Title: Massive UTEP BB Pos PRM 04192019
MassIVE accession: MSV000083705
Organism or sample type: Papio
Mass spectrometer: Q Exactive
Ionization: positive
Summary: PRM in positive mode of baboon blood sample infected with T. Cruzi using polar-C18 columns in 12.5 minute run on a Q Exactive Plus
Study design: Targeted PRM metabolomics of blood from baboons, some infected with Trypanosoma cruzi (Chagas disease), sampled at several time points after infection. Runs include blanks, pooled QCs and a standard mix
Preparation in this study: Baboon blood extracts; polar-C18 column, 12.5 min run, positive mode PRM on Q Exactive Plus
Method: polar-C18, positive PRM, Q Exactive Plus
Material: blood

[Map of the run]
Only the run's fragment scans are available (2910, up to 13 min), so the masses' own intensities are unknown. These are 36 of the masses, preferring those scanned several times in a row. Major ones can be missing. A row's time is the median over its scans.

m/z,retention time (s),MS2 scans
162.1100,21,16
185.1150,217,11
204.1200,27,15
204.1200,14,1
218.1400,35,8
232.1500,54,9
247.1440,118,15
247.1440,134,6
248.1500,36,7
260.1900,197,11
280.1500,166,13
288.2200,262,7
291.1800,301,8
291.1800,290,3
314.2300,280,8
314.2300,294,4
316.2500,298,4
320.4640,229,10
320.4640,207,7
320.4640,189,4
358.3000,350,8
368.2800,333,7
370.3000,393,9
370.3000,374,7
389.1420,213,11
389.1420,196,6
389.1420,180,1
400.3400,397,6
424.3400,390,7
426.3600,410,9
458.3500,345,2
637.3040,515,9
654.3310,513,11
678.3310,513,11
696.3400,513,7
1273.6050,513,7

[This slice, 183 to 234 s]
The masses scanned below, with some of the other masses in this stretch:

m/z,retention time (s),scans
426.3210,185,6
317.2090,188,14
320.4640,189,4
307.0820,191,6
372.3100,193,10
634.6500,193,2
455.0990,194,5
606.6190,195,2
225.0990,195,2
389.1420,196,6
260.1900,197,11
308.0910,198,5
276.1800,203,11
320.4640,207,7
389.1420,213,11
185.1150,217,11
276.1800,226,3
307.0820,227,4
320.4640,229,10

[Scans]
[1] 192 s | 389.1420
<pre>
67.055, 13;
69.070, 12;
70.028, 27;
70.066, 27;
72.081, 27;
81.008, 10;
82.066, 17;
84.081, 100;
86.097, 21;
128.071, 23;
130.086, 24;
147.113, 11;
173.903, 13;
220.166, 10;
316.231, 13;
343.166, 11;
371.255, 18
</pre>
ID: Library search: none. Formula: undetermined. Small ions: 86.097 C5H12N+, 84.081 C5H10N+, 82.066 C5H8N+, 72.081 C4H10N+, 70.066 C4H8N+, 70.028 C3H4NO+, 69.070 C5H9+, 67.055 C5H7+.

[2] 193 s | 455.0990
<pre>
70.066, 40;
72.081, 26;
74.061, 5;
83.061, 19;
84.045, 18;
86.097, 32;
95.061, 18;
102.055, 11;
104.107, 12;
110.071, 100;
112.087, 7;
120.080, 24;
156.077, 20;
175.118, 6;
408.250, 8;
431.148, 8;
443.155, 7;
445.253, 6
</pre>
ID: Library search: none. Formula: undetermined. Small ions: 104.107 C5H14NO+, 102.055 C4H8NO2+, 95.061 C5H7N2+, 86.097 C5H12N+, 84.045 C4H6NO+, 83.061 C4H7N2+, 74.061 C3H8NO+, 72.081 C4H10N+, 70.066 C4H8N+.

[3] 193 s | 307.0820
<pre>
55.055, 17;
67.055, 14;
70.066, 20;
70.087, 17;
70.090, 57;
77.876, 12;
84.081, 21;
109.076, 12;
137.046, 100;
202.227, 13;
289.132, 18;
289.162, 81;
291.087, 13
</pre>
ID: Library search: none. Formula: undetermined. Small ions: 84.081 C5H10N+, 70.066 C4H8N+, 67.055 C5H7+, 55.055 C4H7+.

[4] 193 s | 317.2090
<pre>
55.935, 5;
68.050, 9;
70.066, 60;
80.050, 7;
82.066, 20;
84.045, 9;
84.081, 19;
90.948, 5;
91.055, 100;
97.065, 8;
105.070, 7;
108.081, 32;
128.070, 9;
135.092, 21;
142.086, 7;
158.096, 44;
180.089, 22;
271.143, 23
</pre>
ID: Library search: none. Formula: undetermined. Small ions: 108.081 C7H10N+, 105.070 C8H9+, 91.055 C7H7+, 84.081 C5H10N+, 84.045 C4H6NO+, 82.066 C5H8N+, 80.050 C5H6N+, 70.066 C4H8N+, 68.050 C4H6N+.

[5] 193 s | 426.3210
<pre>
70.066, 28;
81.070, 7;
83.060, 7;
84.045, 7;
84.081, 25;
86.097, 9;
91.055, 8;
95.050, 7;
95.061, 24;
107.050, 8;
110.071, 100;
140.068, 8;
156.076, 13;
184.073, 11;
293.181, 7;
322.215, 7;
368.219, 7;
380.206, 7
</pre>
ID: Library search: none. Formula: undetermined. Small ions: 95.061 C5H7N2+, 91.055 C7H7+, 86.097 C5H12N+, 84.081 C5H10N+, 84.045 C4H6NO+, 83.060 C4H7N2+, 81.070 C6H9+, 70.066 C4H8N+.

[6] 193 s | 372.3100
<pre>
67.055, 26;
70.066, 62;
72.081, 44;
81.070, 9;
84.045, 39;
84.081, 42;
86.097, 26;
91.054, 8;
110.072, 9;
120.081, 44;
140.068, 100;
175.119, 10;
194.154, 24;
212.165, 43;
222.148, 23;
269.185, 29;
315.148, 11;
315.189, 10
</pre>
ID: Best ion formula, uncertain: C21H42NO4+. This scan alone may not settle the call. Estimated probability 0.70.
Annotated peaks:
  67.055 C5H7+
  70.066 C4H8N+
  72.081 C4H10N+
  81.070 C6H9+
  84.045 C4H6NO+
  84.081 C5H10N+
  86.097 C5H12N+
  91.054 C7H7+
  120.081 C8H10N+
  194.154 C12H20NO+
  212.165 C12H22NO2+

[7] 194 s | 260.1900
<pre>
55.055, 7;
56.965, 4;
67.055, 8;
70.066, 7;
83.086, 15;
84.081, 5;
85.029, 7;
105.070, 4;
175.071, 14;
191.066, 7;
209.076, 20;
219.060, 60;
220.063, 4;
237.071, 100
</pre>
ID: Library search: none. Formula: undetermined. Small ions: 84.081 C5H10N+, 83.086 C6H11+, 70.066 C4H8N+, 67.055 C5H7+, 55.055 C4H7+.

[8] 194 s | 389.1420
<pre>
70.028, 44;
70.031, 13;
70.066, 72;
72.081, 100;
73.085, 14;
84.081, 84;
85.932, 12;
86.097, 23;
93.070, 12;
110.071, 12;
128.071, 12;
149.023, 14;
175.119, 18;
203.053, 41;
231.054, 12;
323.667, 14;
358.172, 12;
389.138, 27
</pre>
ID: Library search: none. Formula: undetermined. Small ions: 93.070 C7H9+, 86.097 C5H12N+, 84.081 C5H10N+, 72.081 C4H10N+, 70.066 C4H8N+, 70.028 C3H4NO+.

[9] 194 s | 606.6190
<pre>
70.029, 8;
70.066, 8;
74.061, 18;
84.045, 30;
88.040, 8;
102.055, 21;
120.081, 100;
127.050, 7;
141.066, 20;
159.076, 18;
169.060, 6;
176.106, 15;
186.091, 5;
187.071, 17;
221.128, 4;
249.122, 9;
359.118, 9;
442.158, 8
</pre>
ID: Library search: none. Tentative formulas, best first: C40H80NO2+ 0.41. Small ions: 102.055 C4H8NO2+, 88.040 C3H6NO2+, 84.045 C4H6NO+, 74.061 C3H8NO+, 70.066 C4H8N+, 70.029 C3H4NO+.

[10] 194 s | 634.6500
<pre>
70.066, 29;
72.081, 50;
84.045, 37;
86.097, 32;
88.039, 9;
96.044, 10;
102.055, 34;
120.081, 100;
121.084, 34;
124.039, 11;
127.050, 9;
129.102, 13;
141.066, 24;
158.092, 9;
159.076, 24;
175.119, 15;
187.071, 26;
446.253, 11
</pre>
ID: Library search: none. Tentative formulas, best first: C42H84NO2+ 0.46. Small ions: 102.055 C4H8NO2+, 88.039 C3H6NO2+, 86.097 C5H12N+, 84.045 C4H6NO+, 72.081 C4H10N+, 70.066 C4H8N+.

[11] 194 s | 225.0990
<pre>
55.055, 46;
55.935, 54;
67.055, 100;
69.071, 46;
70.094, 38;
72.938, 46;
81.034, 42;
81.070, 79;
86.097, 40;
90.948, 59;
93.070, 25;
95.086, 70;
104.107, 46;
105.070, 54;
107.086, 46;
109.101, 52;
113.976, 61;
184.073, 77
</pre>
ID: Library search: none. Formula: undetermined. Small ions: 107.086 C8H11+, 105.070 C8H9+, 104.107 C5H14NO+, 95.086 C7H11+, 93.070 C7H9+, 86.097 C5H12N+, 81.070 C6H9+, 69.071 C5H9+, 67.055 C5H7+, 55.055 C4H7+.

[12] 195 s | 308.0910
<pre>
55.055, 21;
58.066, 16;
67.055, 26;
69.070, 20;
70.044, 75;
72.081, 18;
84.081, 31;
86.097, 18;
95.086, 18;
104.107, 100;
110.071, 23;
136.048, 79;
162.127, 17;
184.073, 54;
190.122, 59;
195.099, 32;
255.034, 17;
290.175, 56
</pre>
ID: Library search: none. Formula: undetermined. Small ions: 104.107 C5H14NO+, 95.086 C7H11+, 86.097 C5H12N+, 84.081 C5H10N+, 72.081 C4H10N+, 69.070 C5H9+, 67.055 C5H7+, 58.066 C3H8N+, 55.055 C4H7+.

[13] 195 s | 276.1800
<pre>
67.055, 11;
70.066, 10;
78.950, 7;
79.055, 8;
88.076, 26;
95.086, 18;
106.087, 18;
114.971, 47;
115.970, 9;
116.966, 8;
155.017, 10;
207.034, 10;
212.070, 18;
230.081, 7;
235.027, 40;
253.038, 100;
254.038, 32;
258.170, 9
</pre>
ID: Best ion formula, uncertain: C13H26NO5+. This scan alone may not settle the call. Some main peaks are unassigned, so the spectrum may be mixed.

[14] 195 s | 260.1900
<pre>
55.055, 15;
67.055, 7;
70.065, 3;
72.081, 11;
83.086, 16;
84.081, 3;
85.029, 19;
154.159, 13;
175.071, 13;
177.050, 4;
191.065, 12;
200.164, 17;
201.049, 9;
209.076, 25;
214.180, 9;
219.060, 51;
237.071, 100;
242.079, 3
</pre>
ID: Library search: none. Formula: undetermined. Small ions: 154.159 C10H20N+, 83.086 C6H11+, 72.081 C4H10N+, 67.055 C5H7+, 55.055 C4H7+.

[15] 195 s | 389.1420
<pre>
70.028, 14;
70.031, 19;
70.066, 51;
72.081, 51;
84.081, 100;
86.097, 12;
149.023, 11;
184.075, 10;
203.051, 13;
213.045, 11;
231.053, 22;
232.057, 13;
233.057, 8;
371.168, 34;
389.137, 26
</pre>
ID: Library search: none. Formula: undetermined. Small ions: 86.097 C5H12N+, 84.081 C5H10N+, 72.081 C4H10N+, 70.066 C4H8N+, 70.028 C3H4NO+.

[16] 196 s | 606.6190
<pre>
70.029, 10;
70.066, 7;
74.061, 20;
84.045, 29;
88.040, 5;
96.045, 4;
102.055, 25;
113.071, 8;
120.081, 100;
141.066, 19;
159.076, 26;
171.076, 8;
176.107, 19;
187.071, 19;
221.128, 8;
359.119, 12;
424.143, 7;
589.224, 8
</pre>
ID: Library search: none. Tentative formulas, best first: C40H80NO2+ 0.25. Small ions: 113.071 C5H9N2O+, 102.055 C4H8NO2+, 84.045 C4H6NO+, 74.061 C3H8NO+, 70.066 C4H8N+, 70.029 C3H4NO+.

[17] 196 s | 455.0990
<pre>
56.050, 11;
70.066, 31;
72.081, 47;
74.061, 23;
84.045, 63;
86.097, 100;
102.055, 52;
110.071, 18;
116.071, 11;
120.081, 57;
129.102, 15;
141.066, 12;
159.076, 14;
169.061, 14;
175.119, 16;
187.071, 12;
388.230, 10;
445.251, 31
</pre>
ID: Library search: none. Formula: undetermined. Small ions: 116.071 C5H10NO2+, 102.055 C4H8NO2+, 86.097 C5H12N+, 84.045 C4H6NO+, 74.061 C3H8NO+, 72.081 C4H10N+, 70.066 C4H8N+, 56.050 C3H6N+.

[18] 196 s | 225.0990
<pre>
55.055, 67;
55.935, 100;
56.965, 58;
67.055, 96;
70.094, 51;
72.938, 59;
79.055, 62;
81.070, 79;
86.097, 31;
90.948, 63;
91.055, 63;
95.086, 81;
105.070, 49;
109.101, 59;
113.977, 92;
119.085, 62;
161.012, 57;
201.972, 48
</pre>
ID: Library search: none. Formula: undetermined. Small ions: 105.070 C8H9+, 95.086 C7H11+, 91.055 C7H7+, 86.097 C5H12N+, 81.070 C6H9+, 79.055 C6H7+, 67.055 C5H7+, 55.055 C4H7+.

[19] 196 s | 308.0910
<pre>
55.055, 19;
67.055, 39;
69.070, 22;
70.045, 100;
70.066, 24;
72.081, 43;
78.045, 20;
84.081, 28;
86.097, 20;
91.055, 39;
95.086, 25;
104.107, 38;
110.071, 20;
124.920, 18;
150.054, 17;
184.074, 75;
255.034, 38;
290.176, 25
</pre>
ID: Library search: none. Formula: undetermined. Small ions: 104.107 C5H14NO+, 95.086 C7H11+, 91.055 C7H7+, 86.097 C5H12N+, 84.081 C5H10N+, 72.081 C4H10N+, 70.066 C4H8N+, 69.070 C5H9+, 67.055 C5H7+, 55.055 C4H7+.

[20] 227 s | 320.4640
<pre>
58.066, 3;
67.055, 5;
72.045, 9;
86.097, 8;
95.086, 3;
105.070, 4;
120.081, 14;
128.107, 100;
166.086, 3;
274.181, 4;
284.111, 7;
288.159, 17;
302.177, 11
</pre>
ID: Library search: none. Formula: undetermined. Small ions: 86.097 C5H12N+, 72.045 C3H6NO+.

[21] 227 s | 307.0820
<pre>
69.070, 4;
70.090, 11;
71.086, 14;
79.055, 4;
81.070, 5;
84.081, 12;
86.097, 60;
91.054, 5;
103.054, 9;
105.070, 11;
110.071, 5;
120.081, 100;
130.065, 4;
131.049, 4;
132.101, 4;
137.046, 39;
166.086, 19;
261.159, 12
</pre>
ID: Best ion formula, uncertain: C16H11N4O3+. This spectrum alone may not be enough to confirm it.

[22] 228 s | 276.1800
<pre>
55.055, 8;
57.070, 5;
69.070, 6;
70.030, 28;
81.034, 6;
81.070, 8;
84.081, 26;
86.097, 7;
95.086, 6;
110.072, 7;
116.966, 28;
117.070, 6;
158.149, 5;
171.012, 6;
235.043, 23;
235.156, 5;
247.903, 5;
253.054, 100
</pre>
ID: Best ion formula, uncertain: C13H26NO5+. This spectrum alone may not be enough to confirm it. Some main peaks are unassigned, so the spectrum may be mixed.

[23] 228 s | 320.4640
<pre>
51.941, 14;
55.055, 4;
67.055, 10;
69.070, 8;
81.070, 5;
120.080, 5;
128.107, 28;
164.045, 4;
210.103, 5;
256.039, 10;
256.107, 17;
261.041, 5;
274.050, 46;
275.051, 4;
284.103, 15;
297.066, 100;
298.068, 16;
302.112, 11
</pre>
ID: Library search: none. Formula: undetermined. Small ions: 81.070 C6H9+, 69.070 C5H9+, 67.055 C5H7+.

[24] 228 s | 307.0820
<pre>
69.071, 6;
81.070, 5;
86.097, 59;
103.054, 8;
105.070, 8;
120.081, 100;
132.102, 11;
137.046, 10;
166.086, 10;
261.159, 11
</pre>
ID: Best ion formula, uncertain: C16H11N4O3+. This spectrum alone may not be enough to confirm it.

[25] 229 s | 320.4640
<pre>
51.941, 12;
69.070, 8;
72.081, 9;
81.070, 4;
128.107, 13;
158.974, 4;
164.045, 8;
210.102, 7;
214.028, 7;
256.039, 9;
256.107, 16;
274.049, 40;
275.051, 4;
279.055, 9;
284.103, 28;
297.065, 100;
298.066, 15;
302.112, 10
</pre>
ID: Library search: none. Formula: undetermined. Small ions: 72.081 C4H10N+, 69.070 C5H9+.

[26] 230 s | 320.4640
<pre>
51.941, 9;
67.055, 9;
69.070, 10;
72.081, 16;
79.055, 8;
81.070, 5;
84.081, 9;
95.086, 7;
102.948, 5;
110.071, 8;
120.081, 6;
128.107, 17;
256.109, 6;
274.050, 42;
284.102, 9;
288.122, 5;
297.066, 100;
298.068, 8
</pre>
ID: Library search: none. Formula: undetermined. Small ions: 95.086 C7H11+, 84.081 C5H10N+, 81.070 C6H9+, 79.055 C6H7+, 72.081 C4H10N+, 69.070 C5H9+, 67.055 C5H7+.

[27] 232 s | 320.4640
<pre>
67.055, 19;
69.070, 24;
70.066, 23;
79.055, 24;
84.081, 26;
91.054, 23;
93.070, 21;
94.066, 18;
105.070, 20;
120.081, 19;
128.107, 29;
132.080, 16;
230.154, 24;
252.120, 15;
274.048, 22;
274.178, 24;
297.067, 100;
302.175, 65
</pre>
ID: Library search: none. Formula: undetermined. Small ions: 105.070 C8H9+, 94.066 C6H8N+, 93.070 C7H9+, 91.054 C7H7+, 84.081 C5H10N+, 79.055 C6H7+, 70.066 C4H8N+, 69.070 C5H9+, 67.055 C5H7+.

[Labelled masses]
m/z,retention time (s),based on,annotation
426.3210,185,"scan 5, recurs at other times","unassigned (perhaps background, or a peak's tail)"
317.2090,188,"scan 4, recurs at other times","unassigned (perhaps background, or a peak's tail)"
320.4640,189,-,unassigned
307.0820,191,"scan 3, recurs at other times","unassigned (perhaps background, or a peak's tail)"
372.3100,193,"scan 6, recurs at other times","tentatively C21H42NO4+ (perhaps background, or a peak's tail)"
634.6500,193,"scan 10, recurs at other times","unassigned (perhaps background, or a peak's tail)"
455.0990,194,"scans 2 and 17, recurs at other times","unassigned (perhaps background, or a peak's tail)"
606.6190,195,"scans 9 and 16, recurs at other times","unassigned (perhaps background, or a peak's tail)"
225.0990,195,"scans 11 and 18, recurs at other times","unassigned (perhaps background, or a peak's tail)"
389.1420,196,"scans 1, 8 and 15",unassigned
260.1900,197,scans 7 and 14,unassigned
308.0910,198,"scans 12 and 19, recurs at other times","unassigned (perhaps background, or a peak's tail)"
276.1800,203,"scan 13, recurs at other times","tentatively C13H26NO5+ (the spectrum may be mixed) (perhaps background, or a peak's tail)"
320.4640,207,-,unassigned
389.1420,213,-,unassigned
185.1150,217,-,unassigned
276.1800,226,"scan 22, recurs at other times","tentatively C13H26NO5+ (the spectrum may be mixed) (perhaps background, or a peak's tail)"
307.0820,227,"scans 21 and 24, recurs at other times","tentatively C16H11N4O3+ (perhaps background, or a peak's tail)"
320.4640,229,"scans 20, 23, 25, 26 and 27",unassigned